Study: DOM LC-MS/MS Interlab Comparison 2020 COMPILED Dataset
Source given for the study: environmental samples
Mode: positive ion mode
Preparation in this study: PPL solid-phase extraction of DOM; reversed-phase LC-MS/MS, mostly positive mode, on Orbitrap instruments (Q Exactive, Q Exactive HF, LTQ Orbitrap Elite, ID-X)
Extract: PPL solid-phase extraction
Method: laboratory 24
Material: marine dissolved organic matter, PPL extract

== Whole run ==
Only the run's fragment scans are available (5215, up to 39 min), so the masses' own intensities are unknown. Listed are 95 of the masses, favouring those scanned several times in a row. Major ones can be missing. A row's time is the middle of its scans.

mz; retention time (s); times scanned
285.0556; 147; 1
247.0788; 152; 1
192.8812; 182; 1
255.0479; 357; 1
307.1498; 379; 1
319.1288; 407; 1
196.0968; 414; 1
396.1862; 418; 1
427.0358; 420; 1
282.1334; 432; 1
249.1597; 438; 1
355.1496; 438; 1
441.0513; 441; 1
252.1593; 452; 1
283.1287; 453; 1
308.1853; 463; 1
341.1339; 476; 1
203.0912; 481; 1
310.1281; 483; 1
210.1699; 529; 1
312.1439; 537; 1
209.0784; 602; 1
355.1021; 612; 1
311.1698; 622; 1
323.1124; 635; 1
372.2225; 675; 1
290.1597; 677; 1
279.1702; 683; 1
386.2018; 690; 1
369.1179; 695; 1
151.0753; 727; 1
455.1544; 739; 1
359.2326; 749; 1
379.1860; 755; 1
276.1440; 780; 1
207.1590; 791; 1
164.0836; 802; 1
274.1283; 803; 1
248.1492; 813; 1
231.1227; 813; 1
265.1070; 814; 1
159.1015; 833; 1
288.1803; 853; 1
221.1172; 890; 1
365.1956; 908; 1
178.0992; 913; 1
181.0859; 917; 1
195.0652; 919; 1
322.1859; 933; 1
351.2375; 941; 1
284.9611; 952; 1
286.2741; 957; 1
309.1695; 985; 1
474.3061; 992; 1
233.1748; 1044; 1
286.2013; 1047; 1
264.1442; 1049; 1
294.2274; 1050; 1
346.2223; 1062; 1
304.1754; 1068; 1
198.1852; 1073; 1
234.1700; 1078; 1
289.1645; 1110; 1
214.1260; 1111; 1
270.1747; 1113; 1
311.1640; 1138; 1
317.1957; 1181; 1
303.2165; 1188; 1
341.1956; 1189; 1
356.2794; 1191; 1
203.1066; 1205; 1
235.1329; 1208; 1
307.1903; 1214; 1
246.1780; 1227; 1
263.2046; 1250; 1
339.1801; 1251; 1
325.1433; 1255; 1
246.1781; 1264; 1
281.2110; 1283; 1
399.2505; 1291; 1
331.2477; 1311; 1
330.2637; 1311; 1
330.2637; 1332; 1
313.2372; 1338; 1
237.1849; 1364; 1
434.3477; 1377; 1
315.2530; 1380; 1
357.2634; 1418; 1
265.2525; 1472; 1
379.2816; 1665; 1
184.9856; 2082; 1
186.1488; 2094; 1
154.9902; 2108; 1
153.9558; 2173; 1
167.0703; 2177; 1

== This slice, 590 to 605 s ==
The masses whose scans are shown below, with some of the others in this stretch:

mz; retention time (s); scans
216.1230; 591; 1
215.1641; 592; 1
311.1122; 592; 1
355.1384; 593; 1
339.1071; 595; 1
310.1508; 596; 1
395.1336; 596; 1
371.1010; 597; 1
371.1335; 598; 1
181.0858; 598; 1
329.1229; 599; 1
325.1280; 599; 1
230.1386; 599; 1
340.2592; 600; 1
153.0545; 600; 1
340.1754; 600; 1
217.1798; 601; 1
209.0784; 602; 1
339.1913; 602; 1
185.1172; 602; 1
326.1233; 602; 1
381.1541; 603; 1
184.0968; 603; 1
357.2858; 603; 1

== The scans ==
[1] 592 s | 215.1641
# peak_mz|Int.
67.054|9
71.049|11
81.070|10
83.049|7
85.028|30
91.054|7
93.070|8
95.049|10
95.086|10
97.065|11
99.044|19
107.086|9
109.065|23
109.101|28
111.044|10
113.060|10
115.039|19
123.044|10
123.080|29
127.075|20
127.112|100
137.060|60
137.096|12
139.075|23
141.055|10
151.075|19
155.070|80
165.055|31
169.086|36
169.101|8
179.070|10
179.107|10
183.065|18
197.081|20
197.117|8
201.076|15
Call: Ion C12H23O3+, likely [M+H]+ of C12H22O3; structure open.

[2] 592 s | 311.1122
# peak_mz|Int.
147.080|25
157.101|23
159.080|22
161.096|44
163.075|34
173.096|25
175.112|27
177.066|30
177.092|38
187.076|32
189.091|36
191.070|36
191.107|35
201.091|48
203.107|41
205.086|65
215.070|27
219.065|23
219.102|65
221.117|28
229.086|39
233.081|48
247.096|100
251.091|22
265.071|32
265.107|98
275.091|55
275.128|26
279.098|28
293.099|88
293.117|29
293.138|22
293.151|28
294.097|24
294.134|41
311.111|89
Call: Ion C15H19O7+, likely [M+H]+ of C15H18O7; structure open. Estimated probability 0.76.
Annotated peaks: 311.111 = C15H19O7+ precursor; 275.091 = C15H15O5+ (2 H2O lost); 265.107 = C14H17O5+ (CH2O2 lost); 265.071 = C13H13O6+ (C2H6O lost); 251.091 = C13H15O5+ (C2H4O2 lost); 247.096 = C14H15O4+ (CH2O2 + H2O lost); 233.081 = C13H13O4+ (C2H6O3 lost); 229.086 = C14H13O3+; 221.117 = C13H17O3+ (C2H2O4 lost); 219.102 = C13H15O3+ (C2H4O4 lost); 219.065 = C12H11O4+ (C3H8O3 lost); 215.070 = C13H11O3+; 205.086 = C12H13O3+ (C3H6O4 lost); 203.107 = C13H15O2+ (C2H4O5 lost); 201.091 = C13H13O2+ (C2H6O5 lost); 191.107 = C12H15O2+ (C3H4O5 lost); 191.070 = C11H11O3+ (C4H8O4 lost); 189.091 = C12H13O2+ (C3H6O5 lost); 187.076 = C12H11O2+ (C3H8O5 lost); 177.092 = C11H13O2+ (C4H6O5 lost); 175.112 = C12H15O+ (C3H4O6 lost); 173.096 = C12H13O+ (C3H6O6 lost); 163.075 = C10H11O2+ (C5H8O5 lost); 161.096 = C11H13O+ (C4H6O6 lost); 159.080 = C11H11O+ (C4H8O6 lost); 157.101 = C12H13+ (C3H6O7 lost); 147.080 = C10H11O+ (C5H8O6 lost)

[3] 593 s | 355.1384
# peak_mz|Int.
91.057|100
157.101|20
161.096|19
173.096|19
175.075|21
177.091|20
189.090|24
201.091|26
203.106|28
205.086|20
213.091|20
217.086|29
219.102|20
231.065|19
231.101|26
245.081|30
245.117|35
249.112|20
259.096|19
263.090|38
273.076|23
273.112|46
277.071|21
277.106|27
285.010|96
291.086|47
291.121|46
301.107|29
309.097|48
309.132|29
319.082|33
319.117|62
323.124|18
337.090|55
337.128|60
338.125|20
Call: Ion C17H23O8+, likely [M+H]+ of C17H22O8; structure open. Estimated probability 0.94.
Annotated peaks: 337.128 = C17H21O7+ (H2O lost); 319.117 = C17H19O6+ (2 H2O lost); 309.097 = C15H17O7+ (C2H6O lost); 301.107 = C17H17O5+ (3 H2O lost); 291.086 = C15H15O6+; 277.071 = C14H13O6+; 273.112 = C16H17O4+; 273.076 = C15H13O5+; 259.096 = C15H15O4+; 249.112 = C14H17O4+ (C3H6O4 lost); 245.117 = C15H17O3+ (C2H6O5 lost); 245.081 = C14H13O4+; 231.101 = C14H15O3+ (C3H8O5 lost); 219.102 = C13H15O3+ (C4H8O5 lost); 217.086 = C13H13O3+ (C4H10O5 lost); 213.091 = C14H13O2+; 205.086 = C12H13O3+ (C5H10O5 lost); 203.106 = C13H15O2+ (C4H8O6 lost); 201.091 = C13H13O2+ (C4H10O6 lost); 189.090 = C12H13O2+ (C5H10O6 lost); 177.091 = C11H13O2+ (C6H10O6 lost); 175.075 = C11H11O2+ (C6H12O6 lost); 173.096 = C12H13O+ (C5H10O7 lost); 161.096 = C11H13O+ (C6H10O7 lost); 157.101 = C12H13+ (C5H10O8 lost)

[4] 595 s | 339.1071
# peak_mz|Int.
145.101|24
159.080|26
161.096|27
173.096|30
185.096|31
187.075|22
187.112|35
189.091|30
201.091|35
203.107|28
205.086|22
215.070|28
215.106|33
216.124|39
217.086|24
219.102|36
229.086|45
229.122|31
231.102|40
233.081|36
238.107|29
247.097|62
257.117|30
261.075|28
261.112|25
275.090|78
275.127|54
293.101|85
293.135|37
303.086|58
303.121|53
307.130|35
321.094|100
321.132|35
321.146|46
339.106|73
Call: Ion formula probably C16H19O8+. Estimated probability 0.67.
Annotated peaks: 339.106 = C16H19O8+ precursor; 303.086 = C16H15O6+ (2 H2O lost); 261.112 = C15H17O4+ (CH2O4 lost); 261.075 = C14H13O5+ (C2H6O3 lost); 247.097 = C14H15O4+ (C2H4O4 lost); 233.081 = C13H13O4+ (C3H6O4 lost); 231.102 = C14H15O3+ (C2H4O5 lost); 229.086 = C14H13O3+ (C2H6O5 lost); 219.102 = C13H15O3+ (C3H4O5 lost); 217.086 = C13H13O3+ (C3H6O5 lost); 215.106 = C14H15O2+ (C2H4O6 lost); 215.070 = C13H11O3+ (C3H8O5 lost); 205.086 = C12H13O3+ (C4H6O5 lost); 203.107 = C13H15O2+ (C3H4O6 lost); 201.091 = C13H13O2+ (C3H6O6 lost); 189.091 = C12H13O2+ (C4H6O6 lost); 187.112 = C13H15O+ (C3H4O7 lost); 187.075 = C12H11O2+ (C4H8O6 lost); 185.096 = C13H13O+ (C3H6O7 lost); 173.096 = C12H13O+ (C4H6O7 lost); 161.096 = C11H13O+ (C5H6O7 lost); 159.080 = C11H11O+ (C5H8O7 lost); 145.101 = C11H13+ (C5H6O8 lost)

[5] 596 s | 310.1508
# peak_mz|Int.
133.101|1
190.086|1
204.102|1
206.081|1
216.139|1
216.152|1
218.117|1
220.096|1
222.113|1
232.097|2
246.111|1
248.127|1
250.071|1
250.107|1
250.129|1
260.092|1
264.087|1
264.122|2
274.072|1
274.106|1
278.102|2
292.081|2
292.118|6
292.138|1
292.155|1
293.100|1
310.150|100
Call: Likely metal adduct ion. Estimated probability 0.64.

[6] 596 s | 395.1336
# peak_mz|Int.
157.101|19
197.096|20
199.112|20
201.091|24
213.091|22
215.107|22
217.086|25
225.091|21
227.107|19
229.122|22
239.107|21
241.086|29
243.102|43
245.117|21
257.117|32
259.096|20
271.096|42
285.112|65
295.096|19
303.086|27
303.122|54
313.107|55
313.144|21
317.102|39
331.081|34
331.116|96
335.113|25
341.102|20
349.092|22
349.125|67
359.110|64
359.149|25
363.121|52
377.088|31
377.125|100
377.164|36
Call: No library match. No confident formula. Mass differences fit C2H6O to 349.092, 3 H2O to 341.102, C2H4O2 to 335.113. Low-mass fragments fit 157.101 C12H13+.

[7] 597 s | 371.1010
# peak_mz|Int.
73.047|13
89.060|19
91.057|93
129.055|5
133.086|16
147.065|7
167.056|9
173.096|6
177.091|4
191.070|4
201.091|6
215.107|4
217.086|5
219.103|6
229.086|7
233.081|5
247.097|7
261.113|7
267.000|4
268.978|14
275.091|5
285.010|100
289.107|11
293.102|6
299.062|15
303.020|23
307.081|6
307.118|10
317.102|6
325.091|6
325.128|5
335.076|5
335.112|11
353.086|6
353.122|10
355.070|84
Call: Likely siloxane background ion. Estimated probability 0.55.

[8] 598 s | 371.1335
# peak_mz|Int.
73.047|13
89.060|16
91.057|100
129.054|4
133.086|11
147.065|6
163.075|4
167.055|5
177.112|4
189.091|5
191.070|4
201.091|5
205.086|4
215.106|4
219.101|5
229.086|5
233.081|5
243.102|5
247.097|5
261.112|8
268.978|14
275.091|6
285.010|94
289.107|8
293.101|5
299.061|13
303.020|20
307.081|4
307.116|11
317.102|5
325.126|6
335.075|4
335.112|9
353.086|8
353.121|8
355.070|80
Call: Likely siloxane background ion. Estimated probability 0.95.

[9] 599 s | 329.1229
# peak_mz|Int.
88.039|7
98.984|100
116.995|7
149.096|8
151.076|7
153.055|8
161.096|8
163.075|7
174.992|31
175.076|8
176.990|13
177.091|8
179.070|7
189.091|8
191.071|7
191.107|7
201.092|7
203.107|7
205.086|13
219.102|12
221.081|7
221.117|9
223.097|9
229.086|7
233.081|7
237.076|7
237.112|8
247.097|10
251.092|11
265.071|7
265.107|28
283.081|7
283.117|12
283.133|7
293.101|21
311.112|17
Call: Ion C15H21O8+, likely [M+H]+ of C15H20O8; structure open.

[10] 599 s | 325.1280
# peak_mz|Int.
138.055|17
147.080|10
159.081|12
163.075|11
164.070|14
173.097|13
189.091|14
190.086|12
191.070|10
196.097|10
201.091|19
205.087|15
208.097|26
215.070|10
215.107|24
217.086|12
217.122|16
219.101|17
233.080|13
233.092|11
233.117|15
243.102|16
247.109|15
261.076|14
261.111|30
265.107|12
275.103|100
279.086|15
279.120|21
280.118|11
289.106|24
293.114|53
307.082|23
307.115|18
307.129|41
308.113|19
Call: Ion formula probably C16H21O7+. The call may need more than this one scan.

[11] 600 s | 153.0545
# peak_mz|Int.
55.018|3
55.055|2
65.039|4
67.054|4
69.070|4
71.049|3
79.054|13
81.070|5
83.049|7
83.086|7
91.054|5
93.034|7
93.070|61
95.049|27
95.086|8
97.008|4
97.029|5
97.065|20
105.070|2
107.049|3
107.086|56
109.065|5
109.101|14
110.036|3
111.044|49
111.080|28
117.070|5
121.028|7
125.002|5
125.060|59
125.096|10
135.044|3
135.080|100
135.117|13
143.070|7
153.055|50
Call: Ion formula C8H9O3+; adduct and structure open. Estimated probability 1.00.
Annotated peaks: 153.055 = C8H9O3+ precursor; 125.060 = C7H9O2+ (CO lost); 121.028 = C7H5O2+ (CH4O lost); 111.044 = C6H7O2+ (C2H2O lost); 109.065 = C7H9O+ (CO2 lost); 97.065 = C6H9O+ (C2O2 lost); 97.029 = C5H5O2+ (C3H4O lost); 95.049 = C6H7O+ (C2H2O2 lost); 93.034 = C6H5O+ (C2H4O2 lost); 91.054 = C7H7+ (CH2O3 lost); 83.049 = C5H7O+ (C3H2O2 lost); 81.070 = C6H9+ (C2O3 lost); 79.054 = C6H7+ (C2H2O3 lost); 69.070 = C5H9+ (C3O3 lost)

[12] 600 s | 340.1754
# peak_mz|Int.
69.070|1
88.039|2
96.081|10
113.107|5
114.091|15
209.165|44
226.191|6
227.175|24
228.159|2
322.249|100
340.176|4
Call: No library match. No confident formula. Low-mass fragments fit 114.091 C6H12NO+, 113.107 C6H13N2+, 96.081 C6H10N+.

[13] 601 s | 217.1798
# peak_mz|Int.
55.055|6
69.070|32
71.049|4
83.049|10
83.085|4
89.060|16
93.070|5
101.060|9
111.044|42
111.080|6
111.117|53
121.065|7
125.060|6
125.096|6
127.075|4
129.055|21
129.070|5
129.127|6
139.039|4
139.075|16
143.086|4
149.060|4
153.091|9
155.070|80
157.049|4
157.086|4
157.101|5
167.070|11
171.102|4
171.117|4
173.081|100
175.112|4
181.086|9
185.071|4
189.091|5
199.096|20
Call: Ion C12H25O3+, likely [M+H]+ of C12H24O3; structure open.

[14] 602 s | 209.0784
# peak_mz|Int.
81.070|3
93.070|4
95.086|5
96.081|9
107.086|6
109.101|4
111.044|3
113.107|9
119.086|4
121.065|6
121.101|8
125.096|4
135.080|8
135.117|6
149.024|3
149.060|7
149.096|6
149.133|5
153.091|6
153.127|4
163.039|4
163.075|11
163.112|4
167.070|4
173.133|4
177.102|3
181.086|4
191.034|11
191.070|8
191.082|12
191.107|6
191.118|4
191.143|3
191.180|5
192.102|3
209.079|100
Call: Ion formula probably C9H14NaO4+. A better scan would help confirm this.

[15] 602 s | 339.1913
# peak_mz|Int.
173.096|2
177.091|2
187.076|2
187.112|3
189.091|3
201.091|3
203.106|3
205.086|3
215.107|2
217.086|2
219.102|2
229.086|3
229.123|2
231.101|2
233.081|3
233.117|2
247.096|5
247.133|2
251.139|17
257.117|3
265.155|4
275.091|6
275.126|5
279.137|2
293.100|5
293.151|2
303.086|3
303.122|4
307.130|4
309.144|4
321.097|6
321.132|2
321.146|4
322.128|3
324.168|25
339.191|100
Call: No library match. Formula candidates: C17H27N2O5+ 0.17.

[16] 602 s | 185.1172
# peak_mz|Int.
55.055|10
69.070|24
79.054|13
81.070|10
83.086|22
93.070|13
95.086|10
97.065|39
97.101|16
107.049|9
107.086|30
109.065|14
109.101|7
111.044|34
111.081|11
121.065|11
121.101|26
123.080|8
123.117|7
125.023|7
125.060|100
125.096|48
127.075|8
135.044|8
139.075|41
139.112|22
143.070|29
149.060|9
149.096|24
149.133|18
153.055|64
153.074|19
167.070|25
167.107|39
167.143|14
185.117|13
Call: Ion C10H17O3+, likely [M+H]+ of C10H16O3; structure open. Estimated probability 0.76.
Annotated peaks: 185.117 = C10H17O3+ precursor; 167.107 = C10H15O2+ (H2O lost); 149.096 = C10H13O+ (2 H2O lost); 143.070 = C7H11O3+ (C3H6 lost); 139.112 = C9H15O+ (CH2O2 lost); 139.075 = C8H11O2+ (C2H6O lost); 127.075 = C7H11O2+ (C3H6O lost); 125.096 = C8H13O+ (C2H4O2 lost); 125.060 = C7H9O2+ (C3H8O lost); 123.117 = C9H15+ (CH2O3 lost); 123.080 = C8H11O+ (C2H6O2 lost); 121.101 = C9H13+ (CH2O2 + H2O lost); 121.065 = C8H9O+; 111.081 = C7H11O+ (C3H6O2 lost); 111.044 = C6H7O2+ (C4H10O lost); 109.101 = C8H13+ (C2H4O3 lost); 109.065 = C7H9O+ (C3H8O2 lost); 107.086 = C8H11+ (C2H6O3 lost); 107.049 = C7H7O+; 97.101 = C7H13+ (C3H4O3 lost); 97.065 = C6H9O+ (C4H8O2 lost); 95.086 = C7H11+ (C3H6O3 lost); 93.070 = C7H9+ (C3H8O3 lost); 83.086 = C6H11+ (C4H6O3 lost); 81.070 = C6H9+ (C4H8O3 lost); 79.054 = C6H7+ (C4H10O3 lost); 69.070 = C5H9+ (C5H8O3 lost); 55.055 = C4H7+ (C6H10O3 lost)

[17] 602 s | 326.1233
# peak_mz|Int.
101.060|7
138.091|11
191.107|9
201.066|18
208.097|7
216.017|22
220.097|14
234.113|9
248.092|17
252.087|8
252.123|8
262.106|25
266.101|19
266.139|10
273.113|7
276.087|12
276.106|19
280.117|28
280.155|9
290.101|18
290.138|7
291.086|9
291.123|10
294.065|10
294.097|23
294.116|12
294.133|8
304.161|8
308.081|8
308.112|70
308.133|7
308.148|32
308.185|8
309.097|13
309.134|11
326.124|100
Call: Ion C15H20NO7+, likely [M+H]+ of C15H19NO7; structure open. Estimated probability 0.87.
Annotated peaks: 326.124 = C15H20NO7+ precursor; 309.097 = C15H17O7+ (NH3 lost); 308.112 = C15H18NO6+ (H2O lost); 294.097 = C14H16NO6+ (CH4O lost); 291.086 = C15H15O6+ (H2O + NH3 lost); 280.117 = C14H18NO5+ (CH2O2 lost); 276.087 = C14H14NO5+; 266.101 = C13H16NO5+ (C2H4O2 lost); 252.123 = C13H18NO4+ (C2H2O3 lost); 252.087 = C12H14NO5+ (C3H6O2 lost); 248.092 = C13H14NO4+ (C2H6O3 lost); 234.113 = C13H16NO3+ (C2H4O4 lost); 220.097 = C12H14NO3+ (C3H6O4 lost); 208.097 = C11H14NO3+ (C4H6O4 lost); 191.107 = C12H15O2+ (C3H5NO5 lost); 138.091 = C8H12NO+ (C7H8O6 lost); 101.060 = C5H9O2+

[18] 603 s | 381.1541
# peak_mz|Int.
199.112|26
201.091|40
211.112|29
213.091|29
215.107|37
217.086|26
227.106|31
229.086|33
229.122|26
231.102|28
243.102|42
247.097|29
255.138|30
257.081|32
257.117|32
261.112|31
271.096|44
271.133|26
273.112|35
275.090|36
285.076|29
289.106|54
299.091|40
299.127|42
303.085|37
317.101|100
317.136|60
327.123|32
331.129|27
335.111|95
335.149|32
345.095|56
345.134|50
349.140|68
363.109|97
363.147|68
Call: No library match. No confident formula. Mass differences fit 2 H2O to 345.134, CH2O2 to 335.149, 3 H2O to 327.123, C6H12O6 to 201.091.

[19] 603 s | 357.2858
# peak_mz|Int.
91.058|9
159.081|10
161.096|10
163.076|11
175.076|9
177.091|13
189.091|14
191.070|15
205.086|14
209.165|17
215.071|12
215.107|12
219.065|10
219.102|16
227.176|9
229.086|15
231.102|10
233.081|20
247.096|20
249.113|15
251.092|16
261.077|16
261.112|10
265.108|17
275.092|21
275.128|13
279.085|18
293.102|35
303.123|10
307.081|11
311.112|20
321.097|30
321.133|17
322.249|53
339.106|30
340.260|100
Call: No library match. No confident formula. Mass differences fit NH3 to 340.260, H2O + NH3 to 322.249.

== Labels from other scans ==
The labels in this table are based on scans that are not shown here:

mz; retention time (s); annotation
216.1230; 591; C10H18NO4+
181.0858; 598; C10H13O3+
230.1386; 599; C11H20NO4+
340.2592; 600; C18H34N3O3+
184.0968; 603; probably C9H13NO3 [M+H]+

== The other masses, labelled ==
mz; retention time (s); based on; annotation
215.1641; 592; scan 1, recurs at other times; probably C12H22O3 [M+H]+ (perhaps background, or a peak's tail)
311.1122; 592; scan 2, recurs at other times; probably C15H18O7 [M+H]+ (perhaps background, or a peak's tail)
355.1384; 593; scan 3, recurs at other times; probably C17H22O8 [M+H]+ (perhaps background, or a peak's tail)
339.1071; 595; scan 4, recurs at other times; tentatively C16H19O8+ (perhaps background, or a peak's tail)
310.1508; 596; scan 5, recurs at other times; probably a metal adduct ion (perhaps background, or a peak's tail)
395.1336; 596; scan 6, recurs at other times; unknown (perhaps background, or a peak's tail)
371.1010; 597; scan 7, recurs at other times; probably a siloxane background ion (perhaps background, or a peak's tail)
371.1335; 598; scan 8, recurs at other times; probably a siloxane background ion (perhaps background, or a peak's tail)
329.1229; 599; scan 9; probably C15H20O8 [M+H]+
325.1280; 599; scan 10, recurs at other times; tentatively C16H21O7+ (perhaps background, or a peak's tail)
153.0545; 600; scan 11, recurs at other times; C8H9O3+ (perhaps background, or a peak's tail)
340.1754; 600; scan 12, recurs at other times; unknown (perhaps background, or a peak's tail)
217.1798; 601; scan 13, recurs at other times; probably C12H24O3 [M+H]+ (perhaps background, or a peak's tail)
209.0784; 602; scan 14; tentatively C9H14NaO4+
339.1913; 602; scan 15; unknown
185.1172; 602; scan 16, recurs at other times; probably C10H16O3 [M+H]+ (perhaps background, or a peak's tail)
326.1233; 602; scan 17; probably C15H19NO7 [M+H]+
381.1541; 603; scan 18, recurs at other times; unknown (perhaps background, or a peak's tail)
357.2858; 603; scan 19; unknown